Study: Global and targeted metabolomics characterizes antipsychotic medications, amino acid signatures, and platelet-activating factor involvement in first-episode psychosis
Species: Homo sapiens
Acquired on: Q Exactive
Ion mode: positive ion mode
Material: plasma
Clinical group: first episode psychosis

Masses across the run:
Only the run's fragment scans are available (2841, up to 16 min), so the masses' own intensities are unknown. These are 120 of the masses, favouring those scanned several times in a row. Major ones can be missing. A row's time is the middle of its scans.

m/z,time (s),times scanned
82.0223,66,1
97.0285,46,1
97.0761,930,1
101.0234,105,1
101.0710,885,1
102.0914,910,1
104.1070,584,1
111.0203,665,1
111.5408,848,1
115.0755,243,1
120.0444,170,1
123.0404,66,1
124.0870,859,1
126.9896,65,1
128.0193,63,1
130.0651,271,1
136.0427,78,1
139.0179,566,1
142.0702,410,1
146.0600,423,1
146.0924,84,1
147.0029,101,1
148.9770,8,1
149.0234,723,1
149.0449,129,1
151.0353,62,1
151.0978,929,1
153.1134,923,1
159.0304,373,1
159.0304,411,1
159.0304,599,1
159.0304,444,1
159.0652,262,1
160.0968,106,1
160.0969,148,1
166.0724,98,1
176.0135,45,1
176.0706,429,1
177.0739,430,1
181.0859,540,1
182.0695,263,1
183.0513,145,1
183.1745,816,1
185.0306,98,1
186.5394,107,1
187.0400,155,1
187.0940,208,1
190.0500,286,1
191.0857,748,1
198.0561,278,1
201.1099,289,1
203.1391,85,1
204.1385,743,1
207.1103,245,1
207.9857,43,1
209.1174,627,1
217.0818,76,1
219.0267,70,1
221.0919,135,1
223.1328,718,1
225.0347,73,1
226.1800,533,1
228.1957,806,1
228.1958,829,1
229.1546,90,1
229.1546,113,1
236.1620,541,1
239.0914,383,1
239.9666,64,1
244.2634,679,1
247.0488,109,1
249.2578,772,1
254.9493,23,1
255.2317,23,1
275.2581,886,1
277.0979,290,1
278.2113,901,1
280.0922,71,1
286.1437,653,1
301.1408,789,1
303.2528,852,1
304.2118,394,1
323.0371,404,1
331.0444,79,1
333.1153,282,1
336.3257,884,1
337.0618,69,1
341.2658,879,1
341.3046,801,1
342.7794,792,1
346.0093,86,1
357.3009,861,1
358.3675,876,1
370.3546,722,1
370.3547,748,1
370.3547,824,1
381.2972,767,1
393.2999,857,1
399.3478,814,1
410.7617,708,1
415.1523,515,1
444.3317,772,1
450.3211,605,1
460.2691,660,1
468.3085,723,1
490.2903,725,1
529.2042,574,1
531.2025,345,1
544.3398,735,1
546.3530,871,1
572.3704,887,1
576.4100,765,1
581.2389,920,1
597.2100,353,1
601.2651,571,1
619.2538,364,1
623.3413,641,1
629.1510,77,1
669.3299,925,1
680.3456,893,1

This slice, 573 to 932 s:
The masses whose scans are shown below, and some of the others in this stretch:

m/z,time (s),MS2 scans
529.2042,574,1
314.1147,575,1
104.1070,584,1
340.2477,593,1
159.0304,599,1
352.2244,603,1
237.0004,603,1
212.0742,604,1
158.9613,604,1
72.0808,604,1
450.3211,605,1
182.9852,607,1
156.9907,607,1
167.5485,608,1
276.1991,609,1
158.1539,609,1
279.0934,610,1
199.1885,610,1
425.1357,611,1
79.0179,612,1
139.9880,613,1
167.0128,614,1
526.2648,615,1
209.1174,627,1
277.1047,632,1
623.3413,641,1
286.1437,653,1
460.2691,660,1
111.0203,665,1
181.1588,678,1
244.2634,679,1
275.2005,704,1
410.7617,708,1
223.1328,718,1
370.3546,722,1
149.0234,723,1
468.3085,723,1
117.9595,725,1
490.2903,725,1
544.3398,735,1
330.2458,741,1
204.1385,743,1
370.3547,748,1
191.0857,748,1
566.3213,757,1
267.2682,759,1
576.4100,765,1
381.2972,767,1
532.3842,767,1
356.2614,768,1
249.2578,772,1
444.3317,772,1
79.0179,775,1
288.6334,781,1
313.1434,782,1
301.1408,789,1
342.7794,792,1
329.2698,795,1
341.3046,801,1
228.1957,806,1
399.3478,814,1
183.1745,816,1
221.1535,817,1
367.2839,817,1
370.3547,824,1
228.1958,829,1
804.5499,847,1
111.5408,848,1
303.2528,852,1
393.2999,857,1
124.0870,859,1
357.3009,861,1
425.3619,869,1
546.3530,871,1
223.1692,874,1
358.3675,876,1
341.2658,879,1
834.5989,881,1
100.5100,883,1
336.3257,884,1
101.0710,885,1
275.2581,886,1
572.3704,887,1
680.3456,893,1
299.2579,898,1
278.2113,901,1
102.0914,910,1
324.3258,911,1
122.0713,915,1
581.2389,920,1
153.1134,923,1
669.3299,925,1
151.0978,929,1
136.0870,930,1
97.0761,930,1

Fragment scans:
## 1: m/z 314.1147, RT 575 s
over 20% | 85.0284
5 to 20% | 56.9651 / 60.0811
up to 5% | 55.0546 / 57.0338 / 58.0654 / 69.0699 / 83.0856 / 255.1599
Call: Tentative composition C15H21ClNO4+.
Peak formulas, by exact mass: 85.0284: C4H5O2+; 60.0811: C3H10N+; 58.0654: C3H8N+
Candidates for C15H20ClNO4 [M+H]+, with the chance of each: C[N+](C)(C)CC(CC(=O)[O-])OC(=O)Cc1ccccc1Cl (in silico) (6%); C[N+](C)(C)CC(CC(=O)[O-])OC(=O)Cc1cccc(Cl)c1 (in silico) (4%); C[N+](C)(C)CC(CC(=O)[O-])OC(=O)Cc1ccc(Cl)cc1 (in silico) (3%); none of these (87%)

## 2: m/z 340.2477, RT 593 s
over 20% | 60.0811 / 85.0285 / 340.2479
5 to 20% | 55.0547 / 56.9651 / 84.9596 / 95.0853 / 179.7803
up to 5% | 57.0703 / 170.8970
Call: Ion formula C19H34NO4+; adduct and structure open. Class: Fatty Acyls.
Peak formulas, by exact mass: 340.2479: C19H34NO4+ (precursor); 95.0853: C7H11+; 85.0285: C4H5O2+; 60.0811: C3H10N+; 57.0703: C4H9+; 55.0547: C4H7+

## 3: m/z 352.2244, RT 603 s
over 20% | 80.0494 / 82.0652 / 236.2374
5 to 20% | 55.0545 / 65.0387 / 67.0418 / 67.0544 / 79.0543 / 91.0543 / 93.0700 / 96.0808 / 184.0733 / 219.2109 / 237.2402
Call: Ion formula C16H35NO5P+; adduct and structure open. Class: Organic phosphoric acids and derivatives.
Peak formulas, by exact mass: 184.0733: C5H15NO4P+ (loss of C11H20O); 96.0808: C6H10N+; 93.0700: C7H9+; 91.0543: C7H7+; 82.0652: C5H8N+; 80.0494: C5H6N+; 79.0543: C6H7+; 67.0544: C5H7+; 65.0387: C5H5+; 55.0545: C4H7+

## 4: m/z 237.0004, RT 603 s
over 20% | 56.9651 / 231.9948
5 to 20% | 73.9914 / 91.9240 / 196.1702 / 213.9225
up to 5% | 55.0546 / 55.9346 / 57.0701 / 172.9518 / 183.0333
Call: Reads as calcium adduct ion (CaC8H9N2O2S+).

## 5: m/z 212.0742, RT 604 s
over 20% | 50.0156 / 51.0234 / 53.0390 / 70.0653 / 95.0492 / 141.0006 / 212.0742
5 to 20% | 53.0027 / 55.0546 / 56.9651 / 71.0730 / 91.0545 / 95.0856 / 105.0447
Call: Tentative composition C10H14NO2S+.
Peak formulas, by exact mass: 212.0742: C10H14NO2S+ (precursor); 141.0006: C6H5O2S+ (loss of C4H9N); 95.0856: C7H11+ (loss of C3H3NO2S); 95.0492: C6H7O+ (loss of C4H7NOS); 91.0545: C7H7+ (loss of C3H7NO2S); 70.0653: C4H8N+ (loss of C6H6O2S); 55.0546: C4H7+ (loss of C6H7NO2S); 53.0390: C4H5+ (loss of C6H9NO2S); 53.0027: C3HO+ (loss of C7H13NOS); 51.0234: C4H3+ (loss of C6H11NO2S); 50.0156: C4H2+•
Candidates for C10H13NO2S [M+H]+, with the chance of each: 1-(benzenesulfonyl)pyrrolidine, O=S(=O)(c1ccccc1)N1CCCC1 (44%); none of these (56%)

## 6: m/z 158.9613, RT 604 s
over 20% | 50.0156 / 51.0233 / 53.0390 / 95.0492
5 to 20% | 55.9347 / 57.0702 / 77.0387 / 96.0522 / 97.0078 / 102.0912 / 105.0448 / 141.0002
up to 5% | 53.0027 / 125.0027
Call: Unassigned.

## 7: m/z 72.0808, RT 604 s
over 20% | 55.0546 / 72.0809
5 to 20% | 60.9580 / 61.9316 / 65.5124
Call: Ion formula C4H10N+; adduct and structure open.
Peak formulas, by exact mass: 72.0809: C4H10N+ (precursor); 55.0546: C4H7+ (loss of NH3)

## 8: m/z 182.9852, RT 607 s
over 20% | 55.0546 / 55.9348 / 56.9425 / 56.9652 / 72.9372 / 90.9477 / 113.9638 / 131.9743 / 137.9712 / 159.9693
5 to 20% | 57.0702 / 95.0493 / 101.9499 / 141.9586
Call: Reads as inorganic or metal-containing ion.

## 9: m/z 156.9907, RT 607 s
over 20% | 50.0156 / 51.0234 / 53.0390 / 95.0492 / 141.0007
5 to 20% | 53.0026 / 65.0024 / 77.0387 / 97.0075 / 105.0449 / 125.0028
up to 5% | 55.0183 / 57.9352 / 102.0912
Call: No annotation.

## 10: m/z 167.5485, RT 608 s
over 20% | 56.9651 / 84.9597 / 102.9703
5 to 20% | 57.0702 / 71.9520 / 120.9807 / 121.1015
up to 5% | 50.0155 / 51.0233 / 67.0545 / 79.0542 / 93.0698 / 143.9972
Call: Reads as inorganic or metal-containing ion.

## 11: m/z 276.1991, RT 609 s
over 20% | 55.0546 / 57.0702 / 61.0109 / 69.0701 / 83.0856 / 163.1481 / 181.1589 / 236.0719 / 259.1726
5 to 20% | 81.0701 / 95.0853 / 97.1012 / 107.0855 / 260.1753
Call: Tentative composition C14H30NO2S+.
Peak formulas, by exact mass: 259.1726: C14H27O2S+ (loss of NH3); 181.1589: C12H21O+; 163.1481: C12H19+; 107.0855: C8H11+; 97.1012: C7H13+ (loss of C7H17NO2S); 95.0853: C7H11+; 83.0856: C6H11+ (loss of C8H19NO2S); 81.0701: C6H9+; 69.0701: C5H9+; 61.0109: C2H5S+; 57.0702: C4H9+; 55.0546: C4H7+
Candidates for C14H26O2S [M+NH4]+, with the chance of each: CCCCCCCCCC1CC(=O)OCCS1 (in silico) (16%); none of these (84%)

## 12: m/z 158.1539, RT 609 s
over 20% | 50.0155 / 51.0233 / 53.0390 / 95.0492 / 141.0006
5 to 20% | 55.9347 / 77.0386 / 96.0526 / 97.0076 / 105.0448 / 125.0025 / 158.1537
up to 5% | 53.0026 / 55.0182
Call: Tentative composition C9H20NO+. This spectrum alone may not be enough to confirm it.

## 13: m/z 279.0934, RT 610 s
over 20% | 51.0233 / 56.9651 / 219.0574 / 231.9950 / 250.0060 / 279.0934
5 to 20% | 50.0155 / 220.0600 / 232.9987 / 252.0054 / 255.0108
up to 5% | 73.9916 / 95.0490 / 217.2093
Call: Ion formula C18H16OP+; adduct and structure open. Much of the strong signal is not assigned to this ion.

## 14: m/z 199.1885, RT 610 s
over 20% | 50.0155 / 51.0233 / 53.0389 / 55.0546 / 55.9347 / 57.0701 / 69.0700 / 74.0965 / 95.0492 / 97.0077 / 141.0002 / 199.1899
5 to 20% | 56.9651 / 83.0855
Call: C12H24NO+; most likely C12H23NO as [M+H]+. No structure assigned. What was isolated is the M+1 isotope of that ion.

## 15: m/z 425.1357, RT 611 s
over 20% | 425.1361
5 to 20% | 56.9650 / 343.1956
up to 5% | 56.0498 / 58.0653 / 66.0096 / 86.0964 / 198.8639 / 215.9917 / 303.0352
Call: Low-mass fragments fit 86.0964 C5H12N+, 58.0653 C3H8N+, 56.0498 C3H6N+.

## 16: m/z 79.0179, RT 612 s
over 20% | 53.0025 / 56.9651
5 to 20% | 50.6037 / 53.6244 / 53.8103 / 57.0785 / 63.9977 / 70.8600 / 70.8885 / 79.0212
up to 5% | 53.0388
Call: Ion formula C5H3O+; adduct and structure open. Possibly formed in the source. Much of the strong signal is not assigned to this ion.

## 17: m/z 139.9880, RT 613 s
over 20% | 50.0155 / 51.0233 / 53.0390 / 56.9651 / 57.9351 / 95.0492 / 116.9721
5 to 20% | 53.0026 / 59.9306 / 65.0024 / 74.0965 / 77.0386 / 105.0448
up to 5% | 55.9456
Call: No confident match or formula.

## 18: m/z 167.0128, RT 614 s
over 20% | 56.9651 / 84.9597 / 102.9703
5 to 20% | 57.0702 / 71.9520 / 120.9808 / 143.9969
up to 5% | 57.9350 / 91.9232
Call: Reads as inorganic or metal-containing ion.

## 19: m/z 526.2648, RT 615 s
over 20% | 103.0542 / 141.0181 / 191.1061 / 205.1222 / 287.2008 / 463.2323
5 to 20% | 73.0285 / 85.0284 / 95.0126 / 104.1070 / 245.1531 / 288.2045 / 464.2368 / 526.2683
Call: C26H40NO10+; most likely C26H36O10 as [M+NH4]+. No structure assigned.
Peak formulas, by exact mass: 526.2683: C26H40NO10+ (precursor); 463.2323: C25H35O8+ (loss of CH5NO2); 287.2008: C19H27O2+; 245.1531: C16H21O2+; 205.1222: C13H17O2+; 191.1061: C12H15O2+; 141.0181: C6H5O4+; 103.0542: C8H7+; 95.0126: C5H3O2+; 85.0284: C4H5O2+; 73.0285: C3H5O2+

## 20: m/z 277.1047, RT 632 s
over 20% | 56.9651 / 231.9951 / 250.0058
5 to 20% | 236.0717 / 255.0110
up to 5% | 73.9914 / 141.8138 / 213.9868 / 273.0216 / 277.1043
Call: Tentative composition C13H18NaO5+. This ion alone may not settle the call. Much of the strong signal is not assigned to this ion.

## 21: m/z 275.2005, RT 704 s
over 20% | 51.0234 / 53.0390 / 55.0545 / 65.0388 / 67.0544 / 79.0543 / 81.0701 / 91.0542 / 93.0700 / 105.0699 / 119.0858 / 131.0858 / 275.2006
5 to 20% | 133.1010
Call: Ion formula C18H27O2+; adduct and structure open.
Peak formulas, by exact mass: 275.2006: C18H27O2+ (precursor); 133.1010: C10H13+ (loss of C8H14O2); 131.0858: C10H11+ (loss of C8H16O2); 119.0858: C9H11+ (loss of C9H16O2); 105.0699: C8H9+ (loss of C10H18O2); 93.0700: C7H9+ (loss of C11H18O2); 91.0542: C7H7+ (loss of C11H20O2); 81.0701: C6H9+ (loss of C12H18O2); 79.0543: C6H7+ (loss of C12H20O2); 67.0544: C5H7+; 65.0388: C5H5+; 55.0545: C4H7+; 53.0390: C4H5+; 51.0234: C4H3+

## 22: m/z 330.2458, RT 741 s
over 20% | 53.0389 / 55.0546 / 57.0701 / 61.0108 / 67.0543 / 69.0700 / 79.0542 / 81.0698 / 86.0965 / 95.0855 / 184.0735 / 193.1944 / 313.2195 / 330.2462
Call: Best formula C18H35NO2S as [M+H]+; not identified further.
Peak formulas, by exact mass: 330.2462: C18H36NO2S+ (precursor); 313.2195: C18H33O2S+ (loss of NH3); 193.1944: C14H25+ (loss of C4H11NO2S); 95.0855: C7H11+; 86.0965: C5H12N+; 81.0698: C6H9+; 79.0542: C6H7+; 69.0700: C5H9+; 67.0543: C5H7+; 61.0108: C2H5S+; 57.0701: C4H9+; 55.0546: C4H7+; 53.0389: C4H5+

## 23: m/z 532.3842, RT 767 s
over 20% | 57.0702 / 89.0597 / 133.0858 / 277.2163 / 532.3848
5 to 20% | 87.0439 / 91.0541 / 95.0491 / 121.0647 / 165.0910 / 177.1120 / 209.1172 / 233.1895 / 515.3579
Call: Ion formula C28H54NO8+; adduct and structure open. Class: Benzene and substituted derivatives.
Peak formulas, by exact mass: 532.3848: C28H54NO8+ (precursor); 515.3579: C28H51O8+ (loss of NH3); 277.2163: C18H29O2+; 233.1895: C16H25O+; 209.1172: C12H17O3+; 165.0910: C10H13O2+; 121.0647: C8H9O+; 95.0491: C6H7O+; 91.0541: C7H7+; 87.0439: C4H7O2+; 57.0702: C4H9+

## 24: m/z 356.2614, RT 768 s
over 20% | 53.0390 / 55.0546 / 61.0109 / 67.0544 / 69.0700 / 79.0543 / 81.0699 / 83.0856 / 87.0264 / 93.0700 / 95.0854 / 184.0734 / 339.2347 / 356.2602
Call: Formula only (level 4): C20H37NO2S, [M+H]+.
Peak formulas, by exact mass: 356.2602: C20H38NO2S+ (precursor); 339.2347: C20H35O2S+ (loss of NH3); 95.0854: C7H11+; 93.0700: C7H9+; 87.0264: C4H7S+; 83.0856: C6H11+; 81.0699: C6H9+; 79.0543: C6H7+; 69.0700: C5H9+; 67.0544: C5H7+; 61.0109: C2H5S+; 55.0546: C4H7+; 53.0390: C4H5+

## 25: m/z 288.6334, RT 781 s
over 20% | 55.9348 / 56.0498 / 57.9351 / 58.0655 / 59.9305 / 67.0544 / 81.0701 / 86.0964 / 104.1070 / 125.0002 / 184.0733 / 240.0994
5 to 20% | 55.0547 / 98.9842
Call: Low-mass fragments fit 86.0964 C5H12N+, 81.0701 C6H9+, 67.0544 C5H7+, 58.0655 C3H8N+, 56.0498 C3H6N+, 55.0547 C4H7+.

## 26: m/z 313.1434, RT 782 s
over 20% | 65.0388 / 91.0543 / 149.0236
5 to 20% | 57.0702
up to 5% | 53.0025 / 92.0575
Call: Ion formula C19H21O4+; adduct and structure open. Class: Benzene and substituted derivatives.
Peak formulas, by exact mass: 149.0236: C8H5O3+ (loss of C11H16O); 91.0543: C7H7+; 65.0388: C5H5+; 57.0702: C4H9+

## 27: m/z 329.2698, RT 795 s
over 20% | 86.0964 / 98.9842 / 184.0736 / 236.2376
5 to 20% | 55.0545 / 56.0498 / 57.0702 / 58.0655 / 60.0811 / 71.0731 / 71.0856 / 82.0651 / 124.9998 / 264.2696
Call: Low-mass fragments fit 86.0964 C5H12N+, 82.0651 C5H8N+, 71.0856 C5H11+, 60.0811 C3H10N+, 58.0655 C3H8N+, 57.0702 C4H9+, 56.0498 C3H6N+, 55.0545 C4H7+.

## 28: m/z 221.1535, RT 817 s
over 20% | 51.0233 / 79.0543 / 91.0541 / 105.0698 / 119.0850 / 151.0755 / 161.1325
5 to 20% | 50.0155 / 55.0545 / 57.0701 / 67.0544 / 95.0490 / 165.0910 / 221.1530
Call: C14H21O2+; most likely C14H20O2 as [M+H]+. No structure assigned.
Peak formulas, by exact mass: 221.1530: C14H21O2+ (precursor); 165.0910: C10H13O2+ (loss of C4H8); 161.1325: C12H17+ (loss of C2H4O2); 151.0755: C9H11O2+ (loss of C5H10); 119.0850: C9H11+ (loss of C5H10O2); 105.0698: C8H9+ (loss of C6H12O2); 95.0490: C6H7O+ (loss of C8H14O); 91.0541: C7H7+ (loss of C7H14O2); 79.0543: C6H7+ (loss of C8H14O2); 67.0544: C5H7+ (loss of C9H14O2); 57.0701: C4H9+ (loss of C10H12O2); 55.0545: C4H7+ (loss of C10H14O2); 51.0233: C4H3+ (loss of C10H18O2)

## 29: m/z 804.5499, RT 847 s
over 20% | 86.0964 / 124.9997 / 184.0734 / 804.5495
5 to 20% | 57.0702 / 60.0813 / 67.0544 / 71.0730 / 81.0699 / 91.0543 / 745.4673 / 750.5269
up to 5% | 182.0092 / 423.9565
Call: Fragments are those of a phosphatidylcholine. Mass fits PC 38:7, C46H78NO8P, as [M+H]+. Only the total of carbons and double bonds is known.
Peak formulas, by exact mass: 804.5495: C46H79NO8P+ (precursor); 184.0734: C5H15NO4P+; 182.0092: C7H4NO5+; 124.9997: C2H6O4P+; 91.0543: C7H7+; 86.0964: C5H12N+; 81.0699: C6H9+; 67.0544: C5H7+; 60.0813: C3H10N+; 57.0702: C4H9+

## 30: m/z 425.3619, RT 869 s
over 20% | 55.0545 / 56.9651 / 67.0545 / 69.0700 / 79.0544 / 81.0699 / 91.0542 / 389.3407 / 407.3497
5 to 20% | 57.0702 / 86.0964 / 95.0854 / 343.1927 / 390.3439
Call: Level 4: C26H48O4 | [M+H]+.
Peak formulas, by exact mass: 389.3407: C26H45O2+ (loss of 2 H2O); 95.0854: C7H11+; 91.0542: C7H7+; 81.0699: C6H9+; 79.0544: C6H7+; 69.0700: C5H9+; 67.0545: C5H7+; 57.0702: C4H9+; 55.0545: C4H7+

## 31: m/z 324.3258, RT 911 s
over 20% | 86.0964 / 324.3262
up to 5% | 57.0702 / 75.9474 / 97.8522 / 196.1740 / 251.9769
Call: Ion formula C21H42NO+; adduct and structure open.
Peak formulas, by exact mass: 324.3262: C21H42NO+ (precursor); 86.0964: C5H12N+; 57.0702: C4H9+
Candidates, with the chance of each: 1-piperidin-1-ylhexadecan-1-one, CCCCCCCCCCCCCCCC(=O)N1CCCCC1 as [M+H]+ (38%); N-[(2R)-1-hydroxy-3-methylbutan-2-yl]hexadecanamide, CCCCCCCCCCCCCCCC(=O)NC(CO)C(C)C as [M+H-H2O]+ (4%); none of these (58%)

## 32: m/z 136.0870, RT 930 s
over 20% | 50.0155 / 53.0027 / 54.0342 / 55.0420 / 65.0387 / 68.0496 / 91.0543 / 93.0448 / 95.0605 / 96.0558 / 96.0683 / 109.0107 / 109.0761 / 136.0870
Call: Ion formula C7H10N3+; adduct and structure open.
Peak formulas, by exact mass: 136.0870: C7H10N3+ (precursor); 109.0761: C6H9N2+ (loss of HCN); 96.0558: C4H6N3+ (loss of C3H4); 95.0605: C5H7N2+ (loss of C2H3N); 93.0448: C5H5N2+ (loss of C2H5N); 68.0496: C4H6N+ (loss of C3H4N2); 65.0387: C5H5+ (loss of C2H5N3); 54.0342: C3H4N+ (loss of C4H6N2); 50.0155: C4H2+•

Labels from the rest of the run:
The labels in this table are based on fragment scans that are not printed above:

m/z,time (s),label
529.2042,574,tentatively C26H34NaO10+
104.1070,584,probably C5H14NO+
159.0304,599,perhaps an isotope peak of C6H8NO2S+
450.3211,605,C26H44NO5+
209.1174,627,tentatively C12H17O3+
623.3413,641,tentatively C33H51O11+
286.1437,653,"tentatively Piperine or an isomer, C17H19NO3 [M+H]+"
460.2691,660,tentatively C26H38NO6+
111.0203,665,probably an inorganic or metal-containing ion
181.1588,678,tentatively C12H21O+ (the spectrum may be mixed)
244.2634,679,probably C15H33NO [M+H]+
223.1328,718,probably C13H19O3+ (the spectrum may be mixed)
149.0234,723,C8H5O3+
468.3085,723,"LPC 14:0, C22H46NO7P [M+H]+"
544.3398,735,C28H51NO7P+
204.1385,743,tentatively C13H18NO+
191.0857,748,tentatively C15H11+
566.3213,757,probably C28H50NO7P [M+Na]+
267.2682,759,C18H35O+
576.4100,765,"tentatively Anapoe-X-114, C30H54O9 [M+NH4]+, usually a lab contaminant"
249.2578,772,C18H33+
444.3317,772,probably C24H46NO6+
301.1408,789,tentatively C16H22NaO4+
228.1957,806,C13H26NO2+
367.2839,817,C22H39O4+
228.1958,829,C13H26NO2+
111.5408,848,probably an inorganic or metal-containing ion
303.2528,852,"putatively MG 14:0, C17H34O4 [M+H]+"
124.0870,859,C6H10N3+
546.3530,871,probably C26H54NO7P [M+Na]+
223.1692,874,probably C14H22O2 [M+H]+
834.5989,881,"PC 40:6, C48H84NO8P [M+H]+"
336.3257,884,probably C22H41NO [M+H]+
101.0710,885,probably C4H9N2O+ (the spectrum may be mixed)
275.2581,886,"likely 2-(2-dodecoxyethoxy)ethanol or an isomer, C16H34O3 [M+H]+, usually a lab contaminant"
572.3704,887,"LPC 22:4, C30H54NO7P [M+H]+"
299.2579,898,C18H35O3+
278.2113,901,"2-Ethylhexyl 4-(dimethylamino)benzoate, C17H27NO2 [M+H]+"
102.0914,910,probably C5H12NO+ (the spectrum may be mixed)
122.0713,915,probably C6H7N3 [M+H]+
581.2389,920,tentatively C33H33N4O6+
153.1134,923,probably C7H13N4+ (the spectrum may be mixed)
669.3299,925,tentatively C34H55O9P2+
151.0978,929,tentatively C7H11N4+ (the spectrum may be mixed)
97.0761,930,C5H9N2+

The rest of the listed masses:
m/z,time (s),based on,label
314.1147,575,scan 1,tentatively C15H21ClNO4+
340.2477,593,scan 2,C19H34NO4+
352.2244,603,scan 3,C16H35NO5P+
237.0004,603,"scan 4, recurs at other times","probably a calcium adduct ion (perhaps background, or a peak's tail)"
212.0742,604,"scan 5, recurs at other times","tentatively C10H14NO2S+ (perhaps background, or a peak's tail)"
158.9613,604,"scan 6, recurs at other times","no label (perhaps background, or a peak's tail)"
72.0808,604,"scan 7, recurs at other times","C4H10N+ (perhaps background, or a peak's tail)"
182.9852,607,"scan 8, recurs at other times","probably an inorganic or metal-containing ion (perhaps background, or a peak's tail)"
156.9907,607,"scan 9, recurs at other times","no label (perhaps background, or a peak's tail)"
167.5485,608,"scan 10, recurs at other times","probably an inorganic or metal-containing ion (perhaps background, or a peak's tail)"
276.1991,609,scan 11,tentatively C14H30NO2S+
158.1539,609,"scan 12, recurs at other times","tentatively C9H20NO+ (perhaps background, or a peak's tail)"
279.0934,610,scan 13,probably C18H16OP+ (the spectrum may be mixed)
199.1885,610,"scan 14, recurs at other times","perhaps an isotope peak of C12H24NO+ (perhaps background, or a peak's tail)"
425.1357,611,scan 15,no label
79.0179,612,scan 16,probably C5H3O+ (the spectrum may be mixed)
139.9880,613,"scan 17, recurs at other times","no label (perhaps background, or a peak's tail)"
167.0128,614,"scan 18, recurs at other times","probably an inorganic or metal-containing ion (perhaps background, or a peak's tail)"
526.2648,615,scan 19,probably C26H36O10 [M+NH4]+
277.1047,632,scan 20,tentatively C13H18NaO5+ (the spectrum may be mixed)
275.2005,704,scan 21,C18H27O2+
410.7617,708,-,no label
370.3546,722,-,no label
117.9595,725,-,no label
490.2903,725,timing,probably [M+Na]+ of the molecule that gives 468.3085 (LPC 14:0)
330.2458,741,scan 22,probably C18H35NO2S [M+H]+
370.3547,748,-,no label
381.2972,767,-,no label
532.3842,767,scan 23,C28H54NO8+
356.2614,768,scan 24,probably C20H37NO2S [M+H]+
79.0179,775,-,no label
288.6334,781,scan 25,no label
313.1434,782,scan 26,C19H21O4+
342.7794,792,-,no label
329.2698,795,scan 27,no label
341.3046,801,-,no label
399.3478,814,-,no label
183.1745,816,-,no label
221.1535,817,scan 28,probably C14H20O2 [M+H]+
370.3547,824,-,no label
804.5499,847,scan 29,"PC 38:7, C46H78NO8P [M+H]+"
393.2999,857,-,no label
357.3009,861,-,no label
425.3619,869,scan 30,probably C26H48O4 [M+H]+
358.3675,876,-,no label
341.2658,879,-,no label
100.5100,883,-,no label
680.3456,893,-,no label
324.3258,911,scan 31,C21H42NO+
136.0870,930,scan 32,C7H10N3+

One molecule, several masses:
- At 723 s, 2 masses probably come from one molecule, LPC 14:0 (C22H46NO7P): 468.3085 [M+H]+ and 490.2903 [M+Na]+.